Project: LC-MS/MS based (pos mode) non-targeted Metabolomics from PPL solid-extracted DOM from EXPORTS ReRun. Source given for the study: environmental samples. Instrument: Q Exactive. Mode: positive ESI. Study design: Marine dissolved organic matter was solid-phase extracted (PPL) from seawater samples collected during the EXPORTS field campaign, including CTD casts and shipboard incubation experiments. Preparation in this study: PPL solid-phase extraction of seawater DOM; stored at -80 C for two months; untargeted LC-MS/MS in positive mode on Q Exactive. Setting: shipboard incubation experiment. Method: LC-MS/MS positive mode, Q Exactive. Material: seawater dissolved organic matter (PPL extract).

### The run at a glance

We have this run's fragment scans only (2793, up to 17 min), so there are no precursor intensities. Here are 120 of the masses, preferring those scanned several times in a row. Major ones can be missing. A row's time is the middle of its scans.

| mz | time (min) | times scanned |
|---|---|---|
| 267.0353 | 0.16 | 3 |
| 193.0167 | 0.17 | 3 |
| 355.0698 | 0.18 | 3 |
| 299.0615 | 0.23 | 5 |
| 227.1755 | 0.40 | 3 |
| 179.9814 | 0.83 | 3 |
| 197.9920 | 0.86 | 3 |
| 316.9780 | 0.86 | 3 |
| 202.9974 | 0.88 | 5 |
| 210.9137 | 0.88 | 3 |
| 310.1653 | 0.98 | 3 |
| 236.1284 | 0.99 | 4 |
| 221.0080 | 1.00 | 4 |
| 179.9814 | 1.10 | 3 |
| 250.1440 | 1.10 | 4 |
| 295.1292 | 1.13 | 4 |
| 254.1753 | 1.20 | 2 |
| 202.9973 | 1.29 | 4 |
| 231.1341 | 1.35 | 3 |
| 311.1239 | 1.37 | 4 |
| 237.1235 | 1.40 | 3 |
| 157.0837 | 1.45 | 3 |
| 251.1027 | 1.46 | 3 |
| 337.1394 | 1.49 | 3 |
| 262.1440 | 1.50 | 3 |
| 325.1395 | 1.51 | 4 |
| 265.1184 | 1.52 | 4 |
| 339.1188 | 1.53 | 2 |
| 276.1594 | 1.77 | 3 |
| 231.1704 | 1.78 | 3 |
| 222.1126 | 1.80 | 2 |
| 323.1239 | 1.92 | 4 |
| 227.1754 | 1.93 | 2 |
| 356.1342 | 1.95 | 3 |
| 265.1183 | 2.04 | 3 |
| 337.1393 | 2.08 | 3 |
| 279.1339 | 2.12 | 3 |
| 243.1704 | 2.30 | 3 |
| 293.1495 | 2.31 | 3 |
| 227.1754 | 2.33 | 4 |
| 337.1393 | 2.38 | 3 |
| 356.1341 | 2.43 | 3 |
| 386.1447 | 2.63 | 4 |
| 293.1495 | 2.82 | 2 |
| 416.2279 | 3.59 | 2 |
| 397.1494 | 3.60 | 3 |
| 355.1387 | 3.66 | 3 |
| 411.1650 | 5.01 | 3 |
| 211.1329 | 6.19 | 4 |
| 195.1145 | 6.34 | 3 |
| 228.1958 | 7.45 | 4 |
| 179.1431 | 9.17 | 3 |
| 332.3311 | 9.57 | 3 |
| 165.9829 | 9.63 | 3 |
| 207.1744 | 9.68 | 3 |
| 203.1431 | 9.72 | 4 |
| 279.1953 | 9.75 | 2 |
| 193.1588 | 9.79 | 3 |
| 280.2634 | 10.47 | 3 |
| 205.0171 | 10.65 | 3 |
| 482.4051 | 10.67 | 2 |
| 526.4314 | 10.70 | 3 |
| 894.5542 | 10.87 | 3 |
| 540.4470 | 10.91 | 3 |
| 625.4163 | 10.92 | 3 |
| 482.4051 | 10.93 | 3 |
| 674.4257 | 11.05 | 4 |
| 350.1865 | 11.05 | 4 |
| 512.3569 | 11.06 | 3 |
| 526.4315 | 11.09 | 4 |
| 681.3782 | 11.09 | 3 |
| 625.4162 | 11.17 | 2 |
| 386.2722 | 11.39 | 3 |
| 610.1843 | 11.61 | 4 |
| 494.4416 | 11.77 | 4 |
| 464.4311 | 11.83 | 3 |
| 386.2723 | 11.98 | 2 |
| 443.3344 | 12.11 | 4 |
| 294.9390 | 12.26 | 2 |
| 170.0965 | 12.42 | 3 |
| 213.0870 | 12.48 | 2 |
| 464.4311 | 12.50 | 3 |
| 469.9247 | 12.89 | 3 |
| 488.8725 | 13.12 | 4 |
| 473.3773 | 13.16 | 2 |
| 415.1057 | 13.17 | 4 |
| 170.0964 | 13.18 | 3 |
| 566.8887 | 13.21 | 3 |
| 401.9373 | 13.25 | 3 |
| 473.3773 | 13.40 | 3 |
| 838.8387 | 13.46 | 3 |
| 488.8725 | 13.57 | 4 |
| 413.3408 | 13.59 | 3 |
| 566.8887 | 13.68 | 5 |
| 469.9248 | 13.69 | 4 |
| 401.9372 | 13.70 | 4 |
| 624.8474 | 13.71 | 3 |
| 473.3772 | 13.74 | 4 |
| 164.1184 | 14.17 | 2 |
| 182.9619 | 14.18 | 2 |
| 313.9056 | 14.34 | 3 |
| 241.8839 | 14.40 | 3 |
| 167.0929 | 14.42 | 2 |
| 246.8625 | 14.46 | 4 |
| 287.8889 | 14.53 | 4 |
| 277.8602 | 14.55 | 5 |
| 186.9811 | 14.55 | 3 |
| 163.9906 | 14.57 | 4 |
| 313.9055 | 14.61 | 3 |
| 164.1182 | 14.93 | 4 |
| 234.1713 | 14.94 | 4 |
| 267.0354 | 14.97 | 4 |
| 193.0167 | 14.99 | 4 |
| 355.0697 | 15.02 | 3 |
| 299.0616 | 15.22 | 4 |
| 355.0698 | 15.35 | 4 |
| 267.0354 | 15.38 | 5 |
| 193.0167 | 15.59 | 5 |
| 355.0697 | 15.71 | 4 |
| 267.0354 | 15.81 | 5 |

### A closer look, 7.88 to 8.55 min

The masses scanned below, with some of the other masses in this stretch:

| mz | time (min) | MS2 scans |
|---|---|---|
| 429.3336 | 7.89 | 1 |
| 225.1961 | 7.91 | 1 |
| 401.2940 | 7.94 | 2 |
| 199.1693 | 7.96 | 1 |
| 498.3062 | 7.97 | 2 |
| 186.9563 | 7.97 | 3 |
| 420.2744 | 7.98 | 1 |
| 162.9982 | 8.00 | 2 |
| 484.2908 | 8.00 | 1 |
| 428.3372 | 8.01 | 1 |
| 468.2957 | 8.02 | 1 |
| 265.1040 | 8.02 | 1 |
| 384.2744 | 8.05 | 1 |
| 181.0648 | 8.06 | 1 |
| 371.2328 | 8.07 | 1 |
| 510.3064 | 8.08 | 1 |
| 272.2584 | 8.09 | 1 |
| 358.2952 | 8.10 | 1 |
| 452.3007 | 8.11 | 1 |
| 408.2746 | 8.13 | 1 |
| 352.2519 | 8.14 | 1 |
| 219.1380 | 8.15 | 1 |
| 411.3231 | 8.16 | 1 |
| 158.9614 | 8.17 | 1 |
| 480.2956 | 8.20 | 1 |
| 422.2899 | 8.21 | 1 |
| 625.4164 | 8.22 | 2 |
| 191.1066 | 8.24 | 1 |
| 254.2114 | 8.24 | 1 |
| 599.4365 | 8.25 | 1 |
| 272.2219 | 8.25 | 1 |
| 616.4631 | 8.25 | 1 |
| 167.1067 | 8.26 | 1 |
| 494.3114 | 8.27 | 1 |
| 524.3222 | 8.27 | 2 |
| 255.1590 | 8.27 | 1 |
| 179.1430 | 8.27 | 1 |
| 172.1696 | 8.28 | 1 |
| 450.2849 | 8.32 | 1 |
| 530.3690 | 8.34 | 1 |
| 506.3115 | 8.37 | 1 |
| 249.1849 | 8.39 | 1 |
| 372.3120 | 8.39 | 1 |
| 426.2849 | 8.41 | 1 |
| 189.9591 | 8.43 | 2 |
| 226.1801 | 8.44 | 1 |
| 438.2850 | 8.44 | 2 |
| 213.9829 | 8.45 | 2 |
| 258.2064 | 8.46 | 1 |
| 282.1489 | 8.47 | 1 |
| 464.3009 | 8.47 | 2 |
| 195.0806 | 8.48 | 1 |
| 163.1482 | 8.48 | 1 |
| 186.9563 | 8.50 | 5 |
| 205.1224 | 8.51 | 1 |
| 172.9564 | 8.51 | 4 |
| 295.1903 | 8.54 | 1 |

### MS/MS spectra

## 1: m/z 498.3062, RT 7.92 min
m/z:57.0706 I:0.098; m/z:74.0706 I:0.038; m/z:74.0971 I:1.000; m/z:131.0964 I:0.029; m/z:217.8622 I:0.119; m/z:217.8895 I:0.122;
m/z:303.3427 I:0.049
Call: Best ion formula, uncertain: C26H44NO8+. Another ion of the same compound would help confirm this.
Fragment ions:
57.0706 C4H9+
74.0971 C4H12N+

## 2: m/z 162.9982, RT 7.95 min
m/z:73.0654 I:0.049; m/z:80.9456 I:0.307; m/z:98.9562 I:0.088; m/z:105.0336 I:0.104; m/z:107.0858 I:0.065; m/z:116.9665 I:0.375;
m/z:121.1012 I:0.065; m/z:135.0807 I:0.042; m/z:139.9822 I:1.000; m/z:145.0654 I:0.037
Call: Reads as inorganic or metal-containing ion. A better scan would help confirm this.

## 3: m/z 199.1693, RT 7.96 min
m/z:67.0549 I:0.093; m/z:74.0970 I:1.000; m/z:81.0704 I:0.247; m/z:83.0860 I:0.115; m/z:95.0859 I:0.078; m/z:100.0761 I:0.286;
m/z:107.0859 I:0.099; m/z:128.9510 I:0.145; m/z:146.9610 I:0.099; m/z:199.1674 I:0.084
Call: Likely formula C12H22O2 ([M+H]+, ion C12H23O2+). Some main peaks are unassigned, so the spectrum may be mixed.

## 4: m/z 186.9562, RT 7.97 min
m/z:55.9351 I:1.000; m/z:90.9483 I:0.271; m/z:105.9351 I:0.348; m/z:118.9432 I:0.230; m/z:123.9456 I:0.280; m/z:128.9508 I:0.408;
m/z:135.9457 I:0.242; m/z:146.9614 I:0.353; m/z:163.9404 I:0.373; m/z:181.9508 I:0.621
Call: Reads as inorganic or metal-containing ion.

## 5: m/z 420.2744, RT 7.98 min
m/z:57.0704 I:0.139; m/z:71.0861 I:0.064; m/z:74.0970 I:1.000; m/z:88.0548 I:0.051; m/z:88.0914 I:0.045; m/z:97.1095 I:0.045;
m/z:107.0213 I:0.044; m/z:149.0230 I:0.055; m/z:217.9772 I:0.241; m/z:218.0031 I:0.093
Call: Best ion formula, uncertain: C24H38NO5+. Another ion of the same compound would help confirm this.
Fragment ions:
57.0704 C4H9+
71.0861 C5H11+
74.0970 C4H12N+
149.0230 C8H5O3+

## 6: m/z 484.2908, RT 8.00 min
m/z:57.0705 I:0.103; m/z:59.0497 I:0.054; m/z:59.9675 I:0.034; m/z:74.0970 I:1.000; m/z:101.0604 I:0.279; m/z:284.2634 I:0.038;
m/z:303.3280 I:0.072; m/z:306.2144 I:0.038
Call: Low-mass fragments fit 74.0970 C4H12N+, 59.0497 C3H7O+. Formula candidates: C25H42NO8+, score 0.41.

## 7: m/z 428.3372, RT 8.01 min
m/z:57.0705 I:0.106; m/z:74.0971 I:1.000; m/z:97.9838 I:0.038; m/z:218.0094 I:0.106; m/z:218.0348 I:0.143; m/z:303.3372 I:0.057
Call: Best ion formula, uncertain: C24H46NO5+.
Fragment ions:
57.0705 C4H9+
74.0971 C4H12N+

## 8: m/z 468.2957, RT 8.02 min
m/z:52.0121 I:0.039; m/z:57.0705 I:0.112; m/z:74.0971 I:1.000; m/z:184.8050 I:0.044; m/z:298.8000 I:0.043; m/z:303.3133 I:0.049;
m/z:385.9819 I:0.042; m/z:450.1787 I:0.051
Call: Low-mass fragments fit 74.0971 C4H12N+, 57.0705 C4H9+. Formula candidates: C25H42NO7+, score 0.52.

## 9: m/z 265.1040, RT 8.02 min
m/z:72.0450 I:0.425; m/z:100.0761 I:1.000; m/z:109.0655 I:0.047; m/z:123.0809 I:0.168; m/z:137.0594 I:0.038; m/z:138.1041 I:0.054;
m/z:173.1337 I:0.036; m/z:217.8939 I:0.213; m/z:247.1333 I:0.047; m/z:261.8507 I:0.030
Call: Low-mass fragments fit 123.0809 C8H11O+, 100.0761 C5H10NO+, 72.0450 C3H6NO+. Formula candidates: C10H21N2O2S2+, score 0.49.

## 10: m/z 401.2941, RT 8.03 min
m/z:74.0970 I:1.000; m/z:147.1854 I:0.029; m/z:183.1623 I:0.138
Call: Low-mass fragments fit 74.0970 C4H12N+. Formula candidates: C28H37N2+, score 0.09.

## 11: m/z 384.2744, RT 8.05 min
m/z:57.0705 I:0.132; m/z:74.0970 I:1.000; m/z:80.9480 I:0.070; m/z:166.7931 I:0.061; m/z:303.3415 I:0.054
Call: Best ion formula, uncertain: C21H38NO5+.
Fragment ions:
57.0705 C4H9+
74.0970 C4H12N+

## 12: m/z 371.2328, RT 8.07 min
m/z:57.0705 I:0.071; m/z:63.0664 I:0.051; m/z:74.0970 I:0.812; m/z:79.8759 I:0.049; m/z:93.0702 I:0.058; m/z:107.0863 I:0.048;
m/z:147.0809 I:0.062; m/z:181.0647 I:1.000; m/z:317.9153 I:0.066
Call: Best ion formula, uncertain: C22H31N2O3+.
Fragment ions:
57.0705 C4H9+
74.0970 C4H12N+
93.0702 C7H9+
107.0863 C8H11+
147.0809 C10H11O+
181.0647 C13H9O+

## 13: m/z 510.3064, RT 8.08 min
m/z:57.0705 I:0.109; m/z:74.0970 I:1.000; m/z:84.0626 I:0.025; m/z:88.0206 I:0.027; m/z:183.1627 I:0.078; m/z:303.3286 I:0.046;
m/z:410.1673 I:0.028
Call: Low-mass fragments fit 74.0970 C4H12N+. Formula candidates: C27H44NO8+, score 0.30.

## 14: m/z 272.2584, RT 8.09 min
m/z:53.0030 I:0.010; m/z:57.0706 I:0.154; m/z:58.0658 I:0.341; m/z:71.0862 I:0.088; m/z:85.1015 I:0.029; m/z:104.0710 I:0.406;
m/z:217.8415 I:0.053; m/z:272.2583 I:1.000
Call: Likely 2-(Dodecyldimethylammonio)acetate, CCCCCCCCCCCC[N+](C)(C)CC(=O)[O-] or a close isomer (C16H33NO2, [M+H]+).
Fragment ions:
57.0706 C4H9+
58.0658 C3H8N+
71.0862 C5H11+
85.1015 C6H13+
104.0710 C4H10NO2+
272.2583 precursor

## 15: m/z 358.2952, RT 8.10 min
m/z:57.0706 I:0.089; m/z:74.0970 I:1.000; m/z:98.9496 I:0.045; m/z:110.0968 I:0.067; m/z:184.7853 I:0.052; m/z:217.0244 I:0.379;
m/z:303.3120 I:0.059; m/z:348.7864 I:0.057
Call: Best ion formula, uncertain: C20H40NO4+.
Fragment ions:
57.0706 C4H9+
74.0970 C4H12N+
110.0968 C7H12N+

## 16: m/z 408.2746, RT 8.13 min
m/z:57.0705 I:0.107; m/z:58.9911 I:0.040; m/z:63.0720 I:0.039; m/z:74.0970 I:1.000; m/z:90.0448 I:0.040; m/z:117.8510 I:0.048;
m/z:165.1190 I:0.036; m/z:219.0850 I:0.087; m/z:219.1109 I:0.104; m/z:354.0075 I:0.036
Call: Best ion formula, uncertain: C23H38NO5+. A better scan would help confirm this.
Fragment ions:
57.0705 C4H9+
74.0970 C4H12N+

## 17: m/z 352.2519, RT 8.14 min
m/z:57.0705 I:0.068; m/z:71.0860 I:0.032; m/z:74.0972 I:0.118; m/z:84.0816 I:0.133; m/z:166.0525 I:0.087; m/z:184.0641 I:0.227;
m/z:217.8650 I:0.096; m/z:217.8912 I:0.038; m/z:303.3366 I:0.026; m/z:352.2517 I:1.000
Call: The ion is C17H38NO4S+.
Fragment ions:
57.0705 C4H9+
71.0860 C5H11+
74.0972 C4H12N+
84.0816 C5H10N+
184.0641 C5H14NO4S+
352.2517 precursor

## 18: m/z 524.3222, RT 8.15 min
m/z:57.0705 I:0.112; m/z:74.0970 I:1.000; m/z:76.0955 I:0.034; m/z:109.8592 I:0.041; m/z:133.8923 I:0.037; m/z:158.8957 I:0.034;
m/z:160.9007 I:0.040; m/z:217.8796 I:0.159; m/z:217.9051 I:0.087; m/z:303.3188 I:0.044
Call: Low-mass fragments fit 74.0970 C4H12N+. Formula candidates: C28H46NO8+, score 0.14.

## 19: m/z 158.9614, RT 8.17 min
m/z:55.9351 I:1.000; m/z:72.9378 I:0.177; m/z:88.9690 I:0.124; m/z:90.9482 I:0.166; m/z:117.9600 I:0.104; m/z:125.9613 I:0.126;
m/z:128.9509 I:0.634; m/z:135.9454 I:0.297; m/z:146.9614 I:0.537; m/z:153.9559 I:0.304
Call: Reads as salt cluster ion.

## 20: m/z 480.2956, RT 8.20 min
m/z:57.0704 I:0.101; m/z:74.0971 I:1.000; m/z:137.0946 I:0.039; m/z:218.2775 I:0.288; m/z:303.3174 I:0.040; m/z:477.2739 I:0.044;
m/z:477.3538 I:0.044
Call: Best ion formula, uncertain: C26H42NO7+. Another ion of the same compound would help confirm this.
Fragment ions:
57.0704 C4H9+
74.0971 C4H12N+

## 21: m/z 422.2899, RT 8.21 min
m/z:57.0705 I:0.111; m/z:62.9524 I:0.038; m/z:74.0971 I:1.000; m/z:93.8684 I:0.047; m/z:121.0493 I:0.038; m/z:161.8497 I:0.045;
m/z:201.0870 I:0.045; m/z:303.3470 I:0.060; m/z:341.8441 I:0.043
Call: Best ion formula, uncertain: C24H40NO5+. A better scan would help confirm this.
Fragment ions:
57.0705 C4H9+
74.0971 C4H12N+

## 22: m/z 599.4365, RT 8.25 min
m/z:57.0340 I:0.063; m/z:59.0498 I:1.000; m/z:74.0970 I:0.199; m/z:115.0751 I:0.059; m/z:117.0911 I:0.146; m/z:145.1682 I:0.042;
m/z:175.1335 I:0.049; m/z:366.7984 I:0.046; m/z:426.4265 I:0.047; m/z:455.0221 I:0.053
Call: Likely PPG (10), CC(O)COC(C)COC(C)COC(C)COC(C)COC(C)COC(C)COC(C)COC(C)COC(C)CO or a close isomer (C30H62O11, [M+H]+).
Structure candidates for C30H62O11 [M+H]+, most likely first:
PPG (10), CC(O)COC(C)COC(C)COC(C)COC(C)COC(C)COC(C)COC(C)COC(C)COC(C)CO 0.45
CC(O)COC(C)COC(C)COC(C)COC(C)COCC(C)OCC(C)OCC(C)OCC(C)OCC(C)O 0.11
none of these 0.44
Fragment ions:
57.0340 C3H5O+
59.0498 C3H7O+
115.0751 C6H11O2+
117.0911 C6H13O2+
175.1335 C9H19O3+

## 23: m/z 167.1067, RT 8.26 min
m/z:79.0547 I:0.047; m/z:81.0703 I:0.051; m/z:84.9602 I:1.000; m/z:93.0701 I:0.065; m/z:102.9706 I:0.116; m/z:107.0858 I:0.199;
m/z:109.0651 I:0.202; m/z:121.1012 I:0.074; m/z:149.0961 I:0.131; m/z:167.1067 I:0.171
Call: Likely formula C10H14O2 ([M+H]+, ion C10H15O2+). Some main peaks are unassigned, so the spectrum may be mixed.

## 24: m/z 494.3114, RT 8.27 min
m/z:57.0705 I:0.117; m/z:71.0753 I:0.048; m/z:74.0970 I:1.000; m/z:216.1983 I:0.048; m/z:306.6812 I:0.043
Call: Best ion formula, uncertain: C27H44NO7+. Another ion of the same compound would help confirm this.
Fragment ions:
57.0705 C4H9+
74.0970 C4H12N+

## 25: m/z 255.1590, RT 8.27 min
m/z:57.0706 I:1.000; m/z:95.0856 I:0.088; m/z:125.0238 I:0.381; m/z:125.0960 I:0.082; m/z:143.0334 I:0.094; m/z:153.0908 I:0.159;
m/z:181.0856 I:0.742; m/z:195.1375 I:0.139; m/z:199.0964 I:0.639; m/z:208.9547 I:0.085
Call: Likely formula C14H22O4 ([M+H]+, ion C14H23O4+).
Structure candidates for C14H22O4 [M+H]+, most likely first:
ditert-butyl (2Z,4E)-hexa-2,4-dienedioate, CC(C)(C)OC(=O)C=CC=CC(=O)OC(C)(C)C 0.04
2,4-ditert-butylhexa-2,4-dienedioic acid, CC(C)(C)C(=CC(=O)O)C=C(C(=O)O)C(C)(C)C 0.04
CC(C)COC(=O)C=CC=CC(=O)OCC(C)C (in silico) 0.04
none of these 0.88
Fragment ions:
57.0706 C4H9+
95.0856 C7H11+
125.0238 C6H5O3+
125.0960 C8H13O+
143.0334 C6H7O4+
153.0908 C9H13O2+
181.0856 C10H13O3+
195.1375 C12H19O2+
199.0964 C10H15O4+

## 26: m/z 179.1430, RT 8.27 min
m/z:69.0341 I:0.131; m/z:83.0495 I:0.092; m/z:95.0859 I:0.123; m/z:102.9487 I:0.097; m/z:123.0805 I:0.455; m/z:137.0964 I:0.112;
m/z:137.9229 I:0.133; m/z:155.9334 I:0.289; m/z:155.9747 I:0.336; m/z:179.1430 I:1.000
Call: The ion is C12H19O+. A better scan would help confirm this.

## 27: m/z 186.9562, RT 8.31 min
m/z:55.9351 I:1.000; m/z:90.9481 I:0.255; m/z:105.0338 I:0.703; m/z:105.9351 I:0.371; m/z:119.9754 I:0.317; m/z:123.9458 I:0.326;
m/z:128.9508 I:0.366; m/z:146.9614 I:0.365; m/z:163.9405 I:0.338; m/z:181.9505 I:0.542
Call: Reads as inorganic or metal-containing ion.

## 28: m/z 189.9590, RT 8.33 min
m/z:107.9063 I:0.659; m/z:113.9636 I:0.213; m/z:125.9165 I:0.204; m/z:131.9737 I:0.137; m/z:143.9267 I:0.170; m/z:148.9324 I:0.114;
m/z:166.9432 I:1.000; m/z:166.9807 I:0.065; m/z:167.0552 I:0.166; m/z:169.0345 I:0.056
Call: Reads as inorganic or metal-containing ion.

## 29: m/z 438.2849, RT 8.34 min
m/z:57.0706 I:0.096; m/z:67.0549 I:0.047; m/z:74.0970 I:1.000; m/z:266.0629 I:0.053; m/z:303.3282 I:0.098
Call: Best ion formula, uncertain: C24H40NO6+. A better scan would help confirm this.
Fragment ions:
57.0706 C4H9+
67.0549 C5H7+
74.0970 C4H12N+

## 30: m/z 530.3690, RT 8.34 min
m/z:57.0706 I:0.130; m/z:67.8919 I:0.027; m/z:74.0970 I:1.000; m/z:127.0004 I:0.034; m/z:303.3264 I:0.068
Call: Best ion formula, uncertain: C28H52NO8+. Another ion of the same compound would help confirm this.
Fragment ions:
57.0706 C4H9+
74.0970 C4H12N+

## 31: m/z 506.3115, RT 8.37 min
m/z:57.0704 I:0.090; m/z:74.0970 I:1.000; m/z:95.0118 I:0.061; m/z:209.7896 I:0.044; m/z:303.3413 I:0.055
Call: Low-mass fragments fit 74.0970 C4H12N+, 57.0704 C4H9+.

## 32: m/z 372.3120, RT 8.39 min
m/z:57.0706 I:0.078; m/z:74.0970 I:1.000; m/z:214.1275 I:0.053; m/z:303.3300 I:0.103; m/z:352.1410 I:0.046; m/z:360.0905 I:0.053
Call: Best ion formula, uncertain: C21H42NO4+.
Fragment ions:
57.0706 C4H9+
74.0970 C4H12N+

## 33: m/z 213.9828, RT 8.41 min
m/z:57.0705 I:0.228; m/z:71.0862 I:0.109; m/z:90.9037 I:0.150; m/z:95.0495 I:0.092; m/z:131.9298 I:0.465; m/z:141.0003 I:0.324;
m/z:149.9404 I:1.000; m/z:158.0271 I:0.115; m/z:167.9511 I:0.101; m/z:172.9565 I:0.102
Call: Reads as inorganic or metal-containing ion. A better scan would help confirm this.

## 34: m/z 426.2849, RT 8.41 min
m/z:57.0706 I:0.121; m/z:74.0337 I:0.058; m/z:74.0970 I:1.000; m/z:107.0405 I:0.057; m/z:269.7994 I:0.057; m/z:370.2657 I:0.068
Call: Best ion formula, uncertain: C23H40NO6+.
Fragment ions:
57.0706 C4H9+
74.0970 C4H12N+

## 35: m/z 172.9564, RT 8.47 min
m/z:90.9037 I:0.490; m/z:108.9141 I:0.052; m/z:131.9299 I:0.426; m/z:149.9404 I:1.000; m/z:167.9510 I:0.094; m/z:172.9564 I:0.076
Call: Reads as inorganic or metal-containing ion.

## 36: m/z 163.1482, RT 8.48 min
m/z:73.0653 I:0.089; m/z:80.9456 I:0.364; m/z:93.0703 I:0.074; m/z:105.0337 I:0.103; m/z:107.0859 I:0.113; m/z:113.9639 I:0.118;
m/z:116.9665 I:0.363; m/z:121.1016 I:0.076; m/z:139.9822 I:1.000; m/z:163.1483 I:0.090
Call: The ion is C12H19+. Possibly formed in the source. Some main peaks are unassigned, so the spectrum may be mixed.

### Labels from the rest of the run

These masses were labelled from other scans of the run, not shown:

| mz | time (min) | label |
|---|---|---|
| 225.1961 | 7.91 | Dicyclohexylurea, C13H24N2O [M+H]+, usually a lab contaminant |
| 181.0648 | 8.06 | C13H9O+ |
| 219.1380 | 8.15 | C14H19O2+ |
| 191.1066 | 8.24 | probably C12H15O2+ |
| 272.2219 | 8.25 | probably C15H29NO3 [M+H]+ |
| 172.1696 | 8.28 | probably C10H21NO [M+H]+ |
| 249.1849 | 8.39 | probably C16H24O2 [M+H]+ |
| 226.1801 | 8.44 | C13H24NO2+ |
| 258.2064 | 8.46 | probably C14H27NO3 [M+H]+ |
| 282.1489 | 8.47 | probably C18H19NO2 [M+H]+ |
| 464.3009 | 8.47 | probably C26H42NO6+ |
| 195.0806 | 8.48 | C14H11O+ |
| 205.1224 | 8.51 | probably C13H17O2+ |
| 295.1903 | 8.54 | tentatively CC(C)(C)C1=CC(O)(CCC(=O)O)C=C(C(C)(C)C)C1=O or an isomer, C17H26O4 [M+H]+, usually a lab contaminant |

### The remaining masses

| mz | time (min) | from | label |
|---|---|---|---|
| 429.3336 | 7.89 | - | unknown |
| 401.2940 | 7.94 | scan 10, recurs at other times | unknown (perhaps background, or a peak's tail) |
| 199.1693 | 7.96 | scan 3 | probably C12H22O2 [M+H]+ (the spectrum may be mixed) |
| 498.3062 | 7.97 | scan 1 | tentatively C26H44NO8+ |
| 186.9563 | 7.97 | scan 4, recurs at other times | probably an inorganic or metal-containing ion (perhaps background, or a peak's tail) |
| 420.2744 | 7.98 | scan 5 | tentatively C24H38NO5+ |
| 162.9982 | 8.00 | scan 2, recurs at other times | probably an inorganic or metal-containing ion (perhaps background, or a peak's tail) |
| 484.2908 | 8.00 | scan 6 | unknown |
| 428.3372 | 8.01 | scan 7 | tentatively C24H46NO5+ |
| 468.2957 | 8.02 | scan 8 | unknown |
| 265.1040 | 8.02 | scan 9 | unknown |
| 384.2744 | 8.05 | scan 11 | tentatively C21H38NO5+ |
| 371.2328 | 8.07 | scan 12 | tentatively C22H31N2O3+ |
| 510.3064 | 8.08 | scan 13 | unknown |
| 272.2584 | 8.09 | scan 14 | likely 2-(Dodecyldimethylammonio)acetate or an isomer, C16H33NO2 [M+H]+, usually a lab contaminant |
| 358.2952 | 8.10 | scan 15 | tentatively C20H40NO4+ |
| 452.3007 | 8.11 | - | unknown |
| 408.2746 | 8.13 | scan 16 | tentatively C23H38NO5+ |
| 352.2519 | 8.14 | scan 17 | C17H38NO4S+ |
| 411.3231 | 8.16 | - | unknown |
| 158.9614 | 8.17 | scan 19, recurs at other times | probably a salt cluster ion (perhaps background, or a peak's tail) |
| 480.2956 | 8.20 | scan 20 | tentatively C26H42NO7+ |
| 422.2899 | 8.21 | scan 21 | tentatively C24H40NO5+ |
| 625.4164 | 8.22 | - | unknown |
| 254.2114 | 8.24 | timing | probably [M+H-H2O]+ of the molecule that gives 272.2219 (C15H29NO3) |
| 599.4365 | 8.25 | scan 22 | likely PPG (10) or an isomer, C30H62O11 [M+H]+, usually a lab contaminant |
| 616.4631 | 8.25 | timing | probably [M+NH4]+ of the molecule that gives 599.4365 (likely PPG (10) or an isomer), usually a lab contaminant |
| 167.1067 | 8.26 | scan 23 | probably C10H14O2 [M+H]+ (the spectrum may be mixed) |
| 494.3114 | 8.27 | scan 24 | tentatively C27H44NO7+ |
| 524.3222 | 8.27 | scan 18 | unknown |
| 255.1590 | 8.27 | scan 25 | probably C14H22O4 [M+H]+ |
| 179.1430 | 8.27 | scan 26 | probably C12H19O+ |
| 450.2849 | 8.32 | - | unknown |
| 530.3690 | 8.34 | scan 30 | tentatively C28H52NO8+ |
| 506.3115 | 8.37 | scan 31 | unknown |
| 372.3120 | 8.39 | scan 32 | tentatively C21H42NO4+ |
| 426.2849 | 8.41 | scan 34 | tentatively C23H40NO6+ |
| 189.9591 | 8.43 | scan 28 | probably an inorganic or metal-containing ion |
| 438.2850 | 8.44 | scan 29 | tentatively C24H40NO6+ |
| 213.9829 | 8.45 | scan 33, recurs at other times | probably an inorganic or metal-containing ion (perhaps background, or a peak's tail) |
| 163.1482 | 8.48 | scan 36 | probably C12H19+ (the spectrum may be mixed) |
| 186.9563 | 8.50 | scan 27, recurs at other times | probably an inorganic or metal-containing ion (perhaps background, or a peak's tail) |
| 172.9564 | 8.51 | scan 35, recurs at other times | probably an inorganic or metal-containing ion (perhaps background, or a peak's tail) |

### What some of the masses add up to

- At 8.25 min, 2 masses probably come from one molecule, likely PPG (10) or an isomer (C30H62O11), usually a lab contaminant: 599.4365 [M+H]+ and 616.4631 [M+NH4]+.
- At 8.25 min, 2 masses probably come from one molecule, C15H29NO3: 272.2219 [M+H]+ and 254.2114 [M+H-H2O]+.